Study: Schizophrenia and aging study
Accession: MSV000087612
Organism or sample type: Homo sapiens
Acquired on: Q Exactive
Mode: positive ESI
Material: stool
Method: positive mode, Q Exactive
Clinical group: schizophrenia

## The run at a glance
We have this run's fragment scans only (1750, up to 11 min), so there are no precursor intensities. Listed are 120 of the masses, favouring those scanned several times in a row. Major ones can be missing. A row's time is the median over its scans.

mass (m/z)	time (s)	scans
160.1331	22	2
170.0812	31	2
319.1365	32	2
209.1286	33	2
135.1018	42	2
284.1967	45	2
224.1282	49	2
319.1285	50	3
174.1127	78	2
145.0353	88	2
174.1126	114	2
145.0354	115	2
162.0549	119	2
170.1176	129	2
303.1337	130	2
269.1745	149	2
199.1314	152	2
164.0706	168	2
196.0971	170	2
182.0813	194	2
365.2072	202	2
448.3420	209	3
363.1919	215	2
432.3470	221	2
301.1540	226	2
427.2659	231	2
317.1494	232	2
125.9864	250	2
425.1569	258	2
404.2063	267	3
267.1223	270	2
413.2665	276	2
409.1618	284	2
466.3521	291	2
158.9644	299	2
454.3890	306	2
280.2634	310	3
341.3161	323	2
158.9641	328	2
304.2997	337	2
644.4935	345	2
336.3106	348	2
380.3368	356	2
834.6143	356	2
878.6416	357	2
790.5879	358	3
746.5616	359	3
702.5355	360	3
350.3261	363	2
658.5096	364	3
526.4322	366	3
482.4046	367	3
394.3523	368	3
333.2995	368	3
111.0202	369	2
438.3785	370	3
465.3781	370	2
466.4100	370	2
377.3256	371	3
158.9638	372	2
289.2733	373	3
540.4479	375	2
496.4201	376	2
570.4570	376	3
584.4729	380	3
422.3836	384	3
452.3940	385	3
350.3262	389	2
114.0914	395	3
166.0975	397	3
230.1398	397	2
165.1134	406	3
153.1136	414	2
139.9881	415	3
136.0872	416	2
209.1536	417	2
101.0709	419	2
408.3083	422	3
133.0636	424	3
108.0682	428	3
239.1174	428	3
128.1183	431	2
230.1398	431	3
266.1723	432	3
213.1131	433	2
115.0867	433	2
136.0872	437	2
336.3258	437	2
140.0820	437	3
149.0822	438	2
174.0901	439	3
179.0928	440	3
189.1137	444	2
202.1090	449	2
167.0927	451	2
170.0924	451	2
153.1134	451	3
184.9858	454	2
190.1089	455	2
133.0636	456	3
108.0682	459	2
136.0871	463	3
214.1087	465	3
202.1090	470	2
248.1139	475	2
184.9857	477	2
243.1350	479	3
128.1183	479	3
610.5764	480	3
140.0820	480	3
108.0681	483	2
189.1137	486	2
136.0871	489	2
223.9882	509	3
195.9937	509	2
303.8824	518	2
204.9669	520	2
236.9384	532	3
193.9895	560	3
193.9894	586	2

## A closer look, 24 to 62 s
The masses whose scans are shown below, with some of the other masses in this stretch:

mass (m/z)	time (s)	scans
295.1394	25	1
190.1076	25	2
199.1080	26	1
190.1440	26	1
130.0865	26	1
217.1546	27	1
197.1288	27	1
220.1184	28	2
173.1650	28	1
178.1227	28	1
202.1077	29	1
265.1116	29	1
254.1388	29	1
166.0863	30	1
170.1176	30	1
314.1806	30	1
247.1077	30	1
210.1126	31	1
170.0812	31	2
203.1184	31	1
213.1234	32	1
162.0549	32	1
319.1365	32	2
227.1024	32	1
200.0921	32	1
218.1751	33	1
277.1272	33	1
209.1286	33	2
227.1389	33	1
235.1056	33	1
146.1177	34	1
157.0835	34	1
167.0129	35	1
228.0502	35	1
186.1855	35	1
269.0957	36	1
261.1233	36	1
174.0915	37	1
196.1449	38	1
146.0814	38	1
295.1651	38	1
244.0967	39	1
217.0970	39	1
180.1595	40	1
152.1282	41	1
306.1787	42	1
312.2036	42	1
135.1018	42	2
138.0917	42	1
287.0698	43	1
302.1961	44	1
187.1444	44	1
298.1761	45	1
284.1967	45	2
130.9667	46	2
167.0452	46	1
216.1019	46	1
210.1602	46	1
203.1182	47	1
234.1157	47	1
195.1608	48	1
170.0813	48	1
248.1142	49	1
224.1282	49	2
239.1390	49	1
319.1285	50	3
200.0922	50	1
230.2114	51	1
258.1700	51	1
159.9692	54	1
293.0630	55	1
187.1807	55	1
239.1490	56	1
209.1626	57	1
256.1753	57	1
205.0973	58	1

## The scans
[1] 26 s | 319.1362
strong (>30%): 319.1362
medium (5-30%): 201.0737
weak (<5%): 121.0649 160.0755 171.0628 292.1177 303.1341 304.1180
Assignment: Tentative composition C12H24NaO8+.
Peak formulas, by exact mass:
- 121.0649 C8H9O+
- 171.0628 C6H12NaO4+
- 201.0737 C7H14NaO5+
- 319.1362 C12H24NaO8+ (precursor)

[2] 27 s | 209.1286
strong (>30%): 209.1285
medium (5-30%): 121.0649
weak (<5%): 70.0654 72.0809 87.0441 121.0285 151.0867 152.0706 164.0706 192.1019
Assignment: Tentative composition C11H17N2O2+.
Peak formulas, by exact mass:
- 70.0654 C4H8N+
- 72.0809 C4H10N+
- 87.0441 C4H7O2+
- 121.0285 C7H5O2+ loss of C4H12N2
- 121.0649 C8H9O+ loss of C3H8N2O
- 151.0867 C8H11N2O+ loss of C3H6O
- 152.0706 C8H10NO2+ loss of C3H7N
- 164.0706 C9H10NO2+ loss of C2H7N
- 192.1019 C11H14NO2+ loss of NH3
- 209.1285 C11H17N2O2+ (precursor)

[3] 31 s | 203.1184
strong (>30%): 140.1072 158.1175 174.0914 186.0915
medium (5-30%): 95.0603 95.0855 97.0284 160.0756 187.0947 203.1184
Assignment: Tentative composition C12H15N2O+.
Peak formulas, by exact mass:
- 95.0603 C5H7N2+
- 95.0855 C7H11+
- 160.0756 C10H10NO+ loss of C2H5N
- 174.0914 C11H12NO+ loss of CH3N
- 186.0915 C12H12NO+ loss of NH3
- 203.1184 C12H15N2O+ (precursor)

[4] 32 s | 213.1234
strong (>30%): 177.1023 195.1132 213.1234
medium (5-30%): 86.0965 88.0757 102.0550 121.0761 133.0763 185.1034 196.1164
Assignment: Ion C10H17N2O3+, likely [M+H]+ of C10H16N2O3; structure open.
Candidates for C10H16N2O3 [M+H]+, with the chance of each:
- OCCc1cnc(CCO)c(CCO)n1 (in silico): 0.16
- none of these: 0.84
Peak formulas, by exact mass:
- 86.0965 C5H12N+
- 88.0757 C4H10NO+
- 102.0550 C4H8NO2+
- 121.0761 C7H9N2+ loss of C3H8O3
- 133.0763 C8H9N2+
- 177.1023 C10H13N2O+ loss of 2 H2O
- 195.1132 C10H15N2O2+ loss of H2O
- 213.1234 C10H17N2O3+ (precursor)

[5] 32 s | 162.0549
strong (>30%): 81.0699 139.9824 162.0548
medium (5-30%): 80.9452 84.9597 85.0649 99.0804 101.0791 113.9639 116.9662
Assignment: Tentative composition C9H8NO2+. Some main peaks are unassigned, so the spectrum may be mixed.

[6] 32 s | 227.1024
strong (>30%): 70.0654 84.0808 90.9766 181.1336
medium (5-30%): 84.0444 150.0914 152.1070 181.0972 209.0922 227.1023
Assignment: Ion C10H15N2O4+, likely [M+H]+ of C10H14N2O4; structure open.
Peak formulas, by exact mass:
- 70.0654 C4H8N+
- 84.0444 C4H6NO+
- 84.0808 C5H10N+
- 150.0914 C9H12NO+ loss of CH3NO3
- 152.1070 C9H14NO+ loss of CHNO3
- 181.0972 C9H13N2O2+ loss of CH2O2
- 209.0922 C10H13N2O3+ loss of H2O
- 227.1023 C10H15N2O4+ (precursor)

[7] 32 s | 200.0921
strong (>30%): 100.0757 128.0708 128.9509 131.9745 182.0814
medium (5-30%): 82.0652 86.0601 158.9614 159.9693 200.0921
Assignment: Tentative composition C9H14NO4+.
Peak formulas, by exact mass:
- 82.0652 C5H8N+
- 86.0601 C4H8NO+
- 100.0757 C5H10NO+
- 128.0708 C6H10NO2+ loss of C3H4O2
- 182.0814 C9H12NO3+ loss of H2O
- 200.0921 C9H14NO4+ (precursor)

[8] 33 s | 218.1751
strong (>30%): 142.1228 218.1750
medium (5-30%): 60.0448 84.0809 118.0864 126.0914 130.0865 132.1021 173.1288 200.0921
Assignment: Composition C11H24NO3+; not identified further.
Peak formulas, by exact mass:
- 60.0448 C2H6NO+
- 84.0809 C5H10N+
- 118.0864 C5H12NO2+
- 130.0865 C6H12NO2+ loss of C5H12O
- 132.1021 C6H14NO2+ loss of C5H10O
- 142.1228 C8H16NO+ loss of C3H8O2
- 218.1750 C11H24NO3+ (precursor)

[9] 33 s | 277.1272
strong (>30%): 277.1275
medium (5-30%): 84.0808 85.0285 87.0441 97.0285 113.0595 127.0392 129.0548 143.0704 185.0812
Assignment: Composition C11H18N4NaO3+; not identified further. This ion alone may not settle the call.
Peak formulas, by exact mass:
- 84.0808 C5H10N+
- 85.0285 C4H5O2+
- 87.0441 C4H7O2+
- 97.0285 C5H5O2+
- 113.0595 C6H9O2+
- 127.0392 C6H7O3+
- 129.0548 C6H9O3+
- 143.0704 C7H11O3+
- 185.0812 C10H12NNaO+•
- 277.1275 C11H18N4NaO3+ (precursor)

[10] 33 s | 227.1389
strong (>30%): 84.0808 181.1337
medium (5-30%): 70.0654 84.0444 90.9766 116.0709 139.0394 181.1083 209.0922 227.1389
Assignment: Ion C11H19N2O3+, likely [M+H]+ of C11H18N2O3; structure open. Likely class: Carboxylic acids and derivatives.
Peak formulas, by exact mass:
- 70.0654 C4H8N+
- 84.0444 C4H6NO+
- 84.0808 C5H10N+
- 116.0709 C5H10NO2+
- 139.0394 C7H7O3+ loss of C4H12N2
- 181.1337 C10H17N2O+ loss of CH2O2
- 227.1389 C11H19N2O3+ (precursor)

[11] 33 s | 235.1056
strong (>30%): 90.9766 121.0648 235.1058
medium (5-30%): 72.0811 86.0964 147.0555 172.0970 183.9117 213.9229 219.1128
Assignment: Appears at about the same time as scan 4, and the two masses fit one molecule, C10H16N2O3, as [M+H]+ there and [M+Na]+ here. The ion is then C10H16N2NaO3+.
Peak formulas, by exact mass:
- 72.0811 C4H10N+
- 86.0964 C5H12N+
- 121.0648 C8H9O+
- 147.0555 C8H7N2O+
- 172.0970 C8H14NO3+ loss of C2H2NNa
- 235.1058 C10H16N2NaO3+ (precursor)

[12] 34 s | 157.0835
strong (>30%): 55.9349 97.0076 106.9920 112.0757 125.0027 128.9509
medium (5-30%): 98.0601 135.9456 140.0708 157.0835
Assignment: Composition C6H14NaO3+; not identified further. This ion alone may not settle the call. Some main peaks are unassigned, so the spectrum may be mixed.

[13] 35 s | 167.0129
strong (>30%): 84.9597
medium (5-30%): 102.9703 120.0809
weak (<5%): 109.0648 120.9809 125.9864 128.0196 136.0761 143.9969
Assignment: Reads as inorganic or metal-containing ion.

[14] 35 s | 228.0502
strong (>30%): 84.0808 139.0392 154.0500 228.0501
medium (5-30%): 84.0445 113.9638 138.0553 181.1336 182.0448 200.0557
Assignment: Ion C9H10NO6+, likely [M+H]+ of C9H9NO6; structure open.
Peak formulas, by exact mass:
- 84.0445 C4H6NO+
- 138.0553 C7H8NO2+ loss of C2H2O4
- 139.0392 C7H7O3+ loss of C2H3NO3
- 154.0500 C7H8NO3+ loss of C2H2O3
- 182.0448 C8H8NO4+ loss of CH2O2
- 200.0557 C8H10NO5+ loss of CO
- 228.0501 C9H10NO6+ (precursor)

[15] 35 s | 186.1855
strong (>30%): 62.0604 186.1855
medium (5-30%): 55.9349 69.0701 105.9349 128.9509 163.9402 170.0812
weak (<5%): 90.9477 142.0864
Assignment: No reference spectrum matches. No formula scored well. Small ions: 69.0701 C5H9+, 62.0604 C2H8NO+.

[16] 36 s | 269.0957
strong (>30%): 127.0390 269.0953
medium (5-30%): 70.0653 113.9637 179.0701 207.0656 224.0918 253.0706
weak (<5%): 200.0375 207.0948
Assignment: Tentative composition C12H17N2O3S+. This ion alone may not settle the call.
Peak formulas, by exact mass:
- 70.0653 C4H8N+
- 113.9637 C3NO2S+
- 127.0390 C6H7O3+
- 179.0701 C10H11O3+ loss of C2H6N2S
- 200.0375 C8H10NO3S+ loss of C4H7N
- 207.0948 C11H15N2S+ loss of CH2O3
- 269.0953 C12H17N2O3S+ (precursor)

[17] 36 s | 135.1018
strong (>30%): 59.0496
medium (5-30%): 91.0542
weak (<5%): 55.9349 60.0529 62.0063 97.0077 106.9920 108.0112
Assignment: Ion C6H15O3+, likely [M+H]+ of C6H14O3; structure open.
Candidates for C6H14O3 [M+H]+, with the chance of each:
- Diglyme, COCCOCCOC: 0.44
- poly(propylene glycol) macromolecule, CC(O)COC(C)CO: 0.04
- none of these: 0.52
Peak formulas, by exact mass:
- 59.0496 C3H7O+ loss of C3H8O2

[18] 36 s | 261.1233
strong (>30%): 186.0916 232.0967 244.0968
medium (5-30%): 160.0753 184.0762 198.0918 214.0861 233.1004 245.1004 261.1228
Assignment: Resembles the [M+NH4]+ spectrum of Piperine (O=C(C=CC=Cc1ccc2c(c1)OCO2)N1CCCCC1, m/z 303.1703); the precursor differs by -C3H6. Ion C14H17N2O3+, neutral C14H13NO3. The formula is firmer than the structure.
Peak formulas, by exact mass:
- 160.0753 C10H10NO+
- 184.0762 C12H10NO+ loss of C2H7NO2
- 186.0916 C12H12NO+ loss of C2H5NO2
- 198.0918 C13H12NO+ loss of CH5NO2
- 214.0861 C13H12NO2+ loss of CH5NO
- 232.0967 C13H14NO3+ loss of CH3N
- 244.0968 C14H14NO3+ loss of NH3
- 261.1228 C14H17N2O3+ (precursor)

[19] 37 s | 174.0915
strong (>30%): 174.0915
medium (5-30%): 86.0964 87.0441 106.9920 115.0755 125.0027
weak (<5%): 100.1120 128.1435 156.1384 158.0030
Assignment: Tentative composition C11H12NO+. This scan alone may not settle the call.

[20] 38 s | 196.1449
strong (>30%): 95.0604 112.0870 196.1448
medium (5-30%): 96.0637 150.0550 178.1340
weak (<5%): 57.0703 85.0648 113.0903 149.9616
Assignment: Ion C10H18N3O+, likely [M+H]+ of C10H17N3O; structure open. Likely class: Fatty Acyls.
Peak formulas, by exact mass:
- 95.0604 C5H7N2+
- 112.0870 C5H10N3+ loss of C5H8O
- 178.1340 C10H16N3+ loss of H2O
- 196.1448 C10H18N3O+ (precursor)

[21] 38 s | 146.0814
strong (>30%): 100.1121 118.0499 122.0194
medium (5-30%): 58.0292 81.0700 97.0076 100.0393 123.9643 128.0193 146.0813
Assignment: Ion C6H12NO3+, likely [M+H]+ of C6H11NO3; structure open.

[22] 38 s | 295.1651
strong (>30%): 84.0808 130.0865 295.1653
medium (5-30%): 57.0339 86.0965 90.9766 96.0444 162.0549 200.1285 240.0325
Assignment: Composition C15H23N2O4+; not identified further. Likely class: Carboxylic acids and derivatives.
Peak formulas, by exact mass:
- 57.0339 C3H5O+
- 84.0808 C5H10N+
- 86.0965 C5H12N+
- 96.0444 C5H6NO+
- 130.0865 C6H12NO2+
- 162.0549 C9H8NO2+
- 200.1285 C10H18NO3+ loss of C5H5NO
- 295.1653 C15H23N2O4+ (precursor)

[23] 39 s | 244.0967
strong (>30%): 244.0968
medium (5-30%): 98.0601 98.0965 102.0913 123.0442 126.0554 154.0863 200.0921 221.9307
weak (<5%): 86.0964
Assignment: Appears at about the same time as scan 18, and the two masses fit one molecule, C14H13NO3, as [M+NH4]+ there and [M+H]+ here. That would make the ion C14H14NO3+.

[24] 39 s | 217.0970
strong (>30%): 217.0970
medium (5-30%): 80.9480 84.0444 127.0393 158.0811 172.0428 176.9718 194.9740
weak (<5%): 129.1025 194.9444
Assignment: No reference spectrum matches. No formula scored well. Small ions: 129.1025 C6H13N2O+, 84.0444 C4H6NO+.

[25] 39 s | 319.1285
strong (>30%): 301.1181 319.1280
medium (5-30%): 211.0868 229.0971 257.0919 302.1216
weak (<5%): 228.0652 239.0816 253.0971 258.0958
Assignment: Tentative composition C16H19N2O5+.
Candidates for C16H18N2O5 [M+H]+, with the chance of each:
- OCc1cc2c([nH]c3ccccc32)c(C(O)C(O)C(O)CO)n1: 0.09
- 1-(1H-perimidin-2-yl)pentane-1,2,3,4,5-pentol, OCC(O)C(O)C(O)C(O)C1=Nc2cccc3cccc(c23)N1: 0.05
- none of these: 0.86
Peak formulas, by exact mass:
- 211.0868 C13H11N2O+
- 229.0971 C13H13N2O2+ loss of C3H6O3
- 257.0919 C14H13N2O3+ loss of C2H6O2
- 301.1181 C16H17N2O4+ loss of H2O
- 319.1280 C16H19N2O5+ (precursor)

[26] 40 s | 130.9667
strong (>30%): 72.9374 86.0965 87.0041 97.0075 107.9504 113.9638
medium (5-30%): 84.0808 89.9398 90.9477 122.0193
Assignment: Probably not a sample metabolite as such: iron adduct ion, FeC2H5NO2+.

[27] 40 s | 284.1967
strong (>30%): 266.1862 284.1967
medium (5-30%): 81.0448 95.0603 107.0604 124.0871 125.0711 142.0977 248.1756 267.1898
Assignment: Ion C14H26N3O3+, likely [M+H]+ of C14H25N3O3; structure open.
Candidates for C14H25N3O3 [M+H]+, with the chance of each:
- CCCCCC(O)CC(=O)NC(CO)Cc1cnc[nH]1 (in silico): 0.07
- CCC(O)CCCCC(=O)NC(CO)Cc1cnc[nH]1 (in silico): 0.03
- O=C(CCCCCCCO)NC(CO)Cc1cnc[nH]1 (in silico): 0.03
- none of these: 0.87
Peak formulas, by exact mass:
- 81.0448 C4H5N2+
- 95.0603 C5H7N2+
- 107.0604 C6H7N2+
- 124.0871 C6H10N3+
- 125.0711 C6H9N2O+
- 142.0977 C6H12N3O+
- 248.1756 C14H22N3O+ loss of 2 H2O
- 266.1862 C14H24N3O2+ loss of H2O
- 284.1967 C14H26N3O3+ (precursor)

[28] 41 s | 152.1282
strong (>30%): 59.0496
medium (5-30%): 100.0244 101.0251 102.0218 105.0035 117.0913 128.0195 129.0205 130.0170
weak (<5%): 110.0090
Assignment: Elutes with scan 17, and the two masses fit one molecule, C6H14O3, as [M+H]+ there and [M+NH4]+ here. The ion is then C6H18NO3+.
Candidates for C6H14O3 [M+NH4]+, with the chance of each:
- 2-(2-Ethoxyethoxy)ethanol, CCOCCOCCO: 0.29
- Diglyme, COCCOCCOC: 0.05
- none of these: 0.66
Peak formulas, by exact mass:
- 59.0496 C3H7O+
- 117.0913 C6H13O2+ loss of H2O + NH3

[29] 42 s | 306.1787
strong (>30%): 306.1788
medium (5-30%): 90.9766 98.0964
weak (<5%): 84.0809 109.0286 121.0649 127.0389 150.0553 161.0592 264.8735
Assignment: Comes out with scan 27, and the two masses fit one molecule, C14H25N3O3, as [M+H]+ there and [M+Na]+ here. That would make the ion C14H25N3NaO3+.
Peak formulas, by exact mass:
- 84.0809 C5H10N+
- 98.0964 C6H12N+
- 109.0286 C6H5O2+
- 121.0649 C8H9O+
- 127.0389 C6H7O3+
- 150.0553 C8H8NO2+
- 161.0592 C10H9O2+
- 306.1788 C14H25N3NaO3+ (precursor)

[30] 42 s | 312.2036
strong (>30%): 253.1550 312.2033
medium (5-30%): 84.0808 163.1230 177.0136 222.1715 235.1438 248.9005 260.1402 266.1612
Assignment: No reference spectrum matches. No formula scored well. Neutral losses: C2H6O to 266.1612. Small ions: 163.1230 C10H15N2+, 84.0808 C5H10N+.

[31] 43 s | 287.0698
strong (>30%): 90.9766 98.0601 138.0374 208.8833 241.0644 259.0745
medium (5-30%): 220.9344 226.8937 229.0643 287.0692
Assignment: Ion C11H15N2O5S+, likely [M+H]+ of C11H14N2O5S; structure open. This scan alone may not settle the call.
Peak formulas, by exact mass:
- 98.0601 C5H8NO+
- 138.0374 C7H8NS+
- 229.0643 C9H13N2O3S+ loss of C2H2O2
- 241.0644 C10H13N2O3S+ loss of CH2O2
- 259.0745 C10H15N2O4S+ loss of CO
- 287.0692 C11H15N2O5S+ (precursor)

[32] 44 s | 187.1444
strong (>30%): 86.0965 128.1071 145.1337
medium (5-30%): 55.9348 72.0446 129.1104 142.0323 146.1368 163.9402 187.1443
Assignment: [M+H]+ of N-(5-acetamidopentyl)acetamide (C9H18N2O2); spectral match. CC(=O)NCCCCCNC(C)=O A positional isomer or stereoisomer could give the same spectrum. Class: Organic acids and derivatives > Carboxylic acids and derivatives.
Peak formulas, by exact mass:
- 72.0446 C3H6NO+
- 86.0965 C5H12N+
- 128.1071 C7H14NO+ loss of C2H5NO
- 145.1337 C7H17N2O+ loss of C2H2O
- 187.1443 C9H19N2O2+ (precursor)

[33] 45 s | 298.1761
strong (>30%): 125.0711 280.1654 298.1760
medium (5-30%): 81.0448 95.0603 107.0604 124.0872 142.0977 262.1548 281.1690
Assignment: Ion C14H24N3O4+, likely [M+H]+ of C14H23N3O4; structure open. Likely class: Fatty Acyls.
Candidates for C14H23N3O4 [M+H]+, with the chance of each:
- O=C(O)CCCCCCC(=O)NC(CO)Cc1cnc[nH]1 (in silico): 0.20
- none of these: 0.80
Peak formulas, by exact mass:
- 81.0448 C4H5N2+
- 95.0603 C5H7N2+
- 107.0604 C6H7N2+
- 124.0872 C6H10N3+
- 125.0711 C6H9N2O+
- 142.0977 C6H12N3O+
- 262.1548 C14H20N3O2+ loss of 2 H2O
- 280.1654 C14H22N3O3+ loss of H2O
- 298.1760 C14H24N3O4+ (precursor)

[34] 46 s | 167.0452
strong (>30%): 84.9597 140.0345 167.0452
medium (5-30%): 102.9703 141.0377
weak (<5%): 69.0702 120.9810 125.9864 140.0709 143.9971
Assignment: Ion C7H7N2O3+, likely [M+H]+ of C7H6N2O3; structure open.

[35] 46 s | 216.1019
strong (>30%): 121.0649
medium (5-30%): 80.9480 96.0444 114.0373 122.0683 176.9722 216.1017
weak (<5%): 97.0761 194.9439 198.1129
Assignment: Composition C13H14NO2+; not identified further.
Peak formulas, by exact mass:
- 96.0444 C5H6NO+
- 121.0649 C8H9O+ loss of C5H5NO
- 216.1017 C13H14NO2+ (precursor)

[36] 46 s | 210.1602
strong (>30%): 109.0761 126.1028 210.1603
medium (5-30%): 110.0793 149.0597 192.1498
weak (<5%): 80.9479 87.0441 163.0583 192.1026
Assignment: Ion C11H20N3O+, likely [M+H]+ of C11H19N3O; structure open.
Peak formulas, by exact mass:
- 109.0761 C6H9N2+
- 126.1028 C6H12N3+ loss of C5H8O
- 192.1498 C11H18N3+ loss of H2O
- 210.1603 C11H20N3O+ (precursor)

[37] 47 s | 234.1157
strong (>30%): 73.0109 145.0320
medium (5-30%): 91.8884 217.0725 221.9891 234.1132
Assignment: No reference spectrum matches. Formula candidates: C10H20NO3S+ 0.82. Top candidate: [M+H]+ of C10H19NO3S. If C10H20NO3S+: fragments: 145.0320 C6H9O2S+, 73.0109 C3H5S+.

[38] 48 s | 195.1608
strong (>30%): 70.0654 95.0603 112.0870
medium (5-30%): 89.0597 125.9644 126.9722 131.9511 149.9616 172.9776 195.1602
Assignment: Tentative composition C10H19N4+.
Peak formulas, by exact mass:
- 70.0654 C4H8N+
- 95.0603 C5H7N2+
- 112.0870 C5H10N3+ loss of C5H9N
- 195.1602 C10H19N4+ (precursor)

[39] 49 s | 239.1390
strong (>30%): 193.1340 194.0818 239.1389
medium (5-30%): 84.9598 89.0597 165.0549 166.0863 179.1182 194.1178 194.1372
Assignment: Composition C12H19N2O3+; not identified further.
Peak formulas, by exact mass:
- 165.0549 C9H9O3+ loss of C3H10N2
- 166.0863 C9H12NO2+ loss of C3H7NO
- 179.1182 C10H15N2O+ loss of C2H4O2
- 193.1340 C11H17N2O+ loss of CH2O2
- 194.0818 C10H12NO3+ loss of C2H7N
- 194.1178 C11H16NO2+ loss of CH3NO
- 239.1389 C12H19N2O3+ (precursor)

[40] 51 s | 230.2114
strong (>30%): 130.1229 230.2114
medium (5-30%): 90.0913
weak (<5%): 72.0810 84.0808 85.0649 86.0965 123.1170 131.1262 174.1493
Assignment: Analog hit: 4-Hydroxy-1-(2-hydroxyethyl)-2,2,6,6-tetramethylpiperidine | CC1(C)CC(O)CC(C)(C)N1CCO | [M+H]+ | delta +28.0313 | +C2H4. That gives C13H27NO2 ([M+H]+). The scaffold is a hypothesis.
Peak formulas, by exact mass:
- 72.0810 C4H10N+
- 84.0808 C5H10N+
- 85.0649 C5H9O+
- 86.0965 C5H12N+
- 90.0913 C4H12NO+
- 123.1170 C9H15+
- 130.1229 C7H16NO+
- 230.2114 C13H28NO2+ (precursor)

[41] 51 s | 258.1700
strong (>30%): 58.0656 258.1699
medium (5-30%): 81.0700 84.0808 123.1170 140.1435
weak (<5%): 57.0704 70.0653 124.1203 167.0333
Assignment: Ion C13H24NO4+, likely [M+H]+ of C13H23NO4; structure open.
Candidates for C13H23NO4 [M+H]+, with the chance of each:
- 4-oxo-4-(2,2,6,6-tetramethylpiperidin-4-yl)oxybutanoic acid, CC1(C)CC(OC(=O)CCC(=O)O)CC(C)(C)N1: 0.39
- COC(=O)CC(=O)OC1CC(C)(C)NC(C)(C)C1: 0.07
- none of these: 0.54
Peak formulas, by exact mass:
- 58.0656 C3H8N+
- 81.0700 C6H9+
- 84.0808 C5H10N+
- 123.1170 C9H15+
- 140.1435 C9H18N+
- 258.1699 C13H24NO4+ (precursor)

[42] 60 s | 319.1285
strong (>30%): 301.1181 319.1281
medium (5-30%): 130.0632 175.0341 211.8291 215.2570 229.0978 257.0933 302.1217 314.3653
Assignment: Tentative composition C16H19N2O5+.
Candidates for C16H18N2O5 [M+H]+, with the chance of each:
- OCc1cc2c([nH]c3ccccc32)c(C(O)C(O)C(O)CO)n1: 0.09
- 1-(1H-perimidin-2-yl)pentane-1,2,3,4,5-pentol, OCC(O)C(O)C(O)C(O)C1=Nc2cccc3cccc(c23)N1: 0.05
- none of these: 0.86
Peak formulas, by exact mass:
- 175.0341 C5H7N2O5+
- 229.0978 C13H13N2O2+ loss of C3H6O3
- 301.1181 C16H17N2O4+ loss of H2O
- 319.1281 C16H19N2O5+ (precursor)

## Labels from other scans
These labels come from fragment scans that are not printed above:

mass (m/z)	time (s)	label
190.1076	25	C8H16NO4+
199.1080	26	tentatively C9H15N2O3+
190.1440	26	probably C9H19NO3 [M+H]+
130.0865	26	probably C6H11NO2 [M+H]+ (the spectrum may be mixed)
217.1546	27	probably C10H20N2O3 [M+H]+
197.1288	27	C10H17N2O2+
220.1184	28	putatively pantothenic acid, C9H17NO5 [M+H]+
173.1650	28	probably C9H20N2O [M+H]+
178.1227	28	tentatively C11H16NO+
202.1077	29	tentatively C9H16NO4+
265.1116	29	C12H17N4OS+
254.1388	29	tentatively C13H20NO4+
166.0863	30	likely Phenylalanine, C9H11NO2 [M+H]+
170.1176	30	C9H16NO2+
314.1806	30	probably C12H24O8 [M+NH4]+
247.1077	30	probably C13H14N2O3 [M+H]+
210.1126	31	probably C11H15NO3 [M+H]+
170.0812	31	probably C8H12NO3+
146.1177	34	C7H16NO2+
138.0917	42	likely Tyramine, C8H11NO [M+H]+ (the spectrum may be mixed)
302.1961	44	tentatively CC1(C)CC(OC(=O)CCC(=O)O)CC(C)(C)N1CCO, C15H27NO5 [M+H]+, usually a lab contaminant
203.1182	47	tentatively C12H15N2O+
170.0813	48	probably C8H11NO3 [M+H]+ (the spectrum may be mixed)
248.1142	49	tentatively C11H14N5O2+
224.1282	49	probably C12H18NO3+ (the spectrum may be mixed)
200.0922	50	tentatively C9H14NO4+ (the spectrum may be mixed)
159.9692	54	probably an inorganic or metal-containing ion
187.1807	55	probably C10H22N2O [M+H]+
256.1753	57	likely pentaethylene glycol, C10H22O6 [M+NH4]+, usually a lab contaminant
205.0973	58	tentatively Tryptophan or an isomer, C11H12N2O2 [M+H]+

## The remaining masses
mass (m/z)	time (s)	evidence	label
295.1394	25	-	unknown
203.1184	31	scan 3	tentatively C12H15N2O+
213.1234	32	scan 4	probably C10H16N2O3 [M+H]+
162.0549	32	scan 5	tentatively C9H8NO2+ (the spectrum may be mixed)
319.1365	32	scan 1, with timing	probably [M+Na]+ of the molecule that gives 314.1806 (C12H24O8)
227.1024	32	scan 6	probably C10H14N2O4 [M+H]+
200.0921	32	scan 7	tentatively C9H14NO4+
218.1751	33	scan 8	C11H24NO3+
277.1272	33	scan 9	probably C11H18N4NaO3+
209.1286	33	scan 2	tentatively C11H17N2O2+
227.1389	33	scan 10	probably C11H18N2O3 [M+H]+
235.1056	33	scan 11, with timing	probably [M+Na]+ of the molecule that gives 213.1234 (C10H16N2O3)
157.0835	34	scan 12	probably C6H14NaO3+ (the spectrum may be mixed)
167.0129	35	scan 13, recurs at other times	probably an inorganic or metal-containing ion (perhaps background, or a peak's tail)
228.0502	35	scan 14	probably C9H9NO6 [M+H]+
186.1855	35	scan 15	unknown
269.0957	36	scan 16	tentatively C12H17N2O3S+
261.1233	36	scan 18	probably C14H13NO3 [M+NH4]+
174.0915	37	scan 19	tentatively C11H12NO+
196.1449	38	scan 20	probably C10H17N3O [M+H]+
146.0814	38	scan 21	probably C6H11NO3 [M+H]+
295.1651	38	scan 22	C15H23N2O4+
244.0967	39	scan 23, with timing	probably [M+H]+ of the molecule that gives 261.1233 (C14H13NO3)
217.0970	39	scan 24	unknown
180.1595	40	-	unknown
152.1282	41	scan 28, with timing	probably [M+NH4]+ of the molecule that gives 135.1018 (C6H14O3)
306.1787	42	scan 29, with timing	probably [M+Na]+ of the molecule that gives 284.1967 (C14H25N3O3)
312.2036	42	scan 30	unknown
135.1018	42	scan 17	probably C6H14O3 [M+H]+
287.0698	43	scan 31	probably C11H14N2O5S [M+H]+
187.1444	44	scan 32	putatively N-(5-acetamidopentyl)acetamide, C9H18N2O2 [M+H]+
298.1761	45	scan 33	probably C14H23N3O4 [M+H]+
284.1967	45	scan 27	probably C14H25N3O3 [M+H]+
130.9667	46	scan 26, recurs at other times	probably an iron adduct ion (perhaps background, or a peak's tail)
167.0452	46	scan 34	probably C7H6N2O3 [M+H]+
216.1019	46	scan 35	C13H14NO2+
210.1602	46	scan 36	probably C11H19N3O [M+H]+
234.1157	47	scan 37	unknown
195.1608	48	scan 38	tentatively C10H19N4+
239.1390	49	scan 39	C12H19N2O3+
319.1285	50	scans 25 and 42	tentatively C16H19N2O5+
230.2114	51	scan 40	probably C13H27NO2 [M+H]+
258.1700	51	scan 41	probably C13H23NO4 [M+H]+
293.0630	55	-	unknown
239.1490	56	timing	probably [M+H]+ of the molecule that gives 256.1753 (likely pentaethylene glycol), usually a lab contaminant
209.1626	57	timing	probably [M+Na]+ of the molecule that gives 187.1807 (C10H22N2O)

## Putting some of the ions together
- At 30 s, 2 masses probably come from one molecule, C12H24O8: 314.1806 [M+NH4]+ and 319.1365 [M+Na]+.
- At 32 s, 2 masses probably come from one molecule, C10H16N2O3: 213.1234 [M+H]+ and 235.1056 [M+Na]+.
- At 36 s, 2 masses probably come from one molecule, C14H13NO3: 261.1233 [M+NH4]+ and 244.0967 [M+H]+.
- At 42 s, 2 masses probably come from one molecule, C6H14O3: 135.1018 [M+H]+ and 152.1282 [M+NH4]+.
- At 45 s, 2 masses probably come from one molecule, C14H25N3O3: 284.1967 [M+H]+ and 306.1787 [M+Na]+.
- At 55 s, 2 masses probably come from one molecule, C10H22N2O: 187.1807 [M+H]+ and 209.1626 [M+Na]+.
- At 57 s, 2 masses probably come from one molecule, likely pentaethylene glycol (C10H22O6), usually a lab contaminant: 256.1753 [M+NH4]+ and 239.1490 [M+H]+.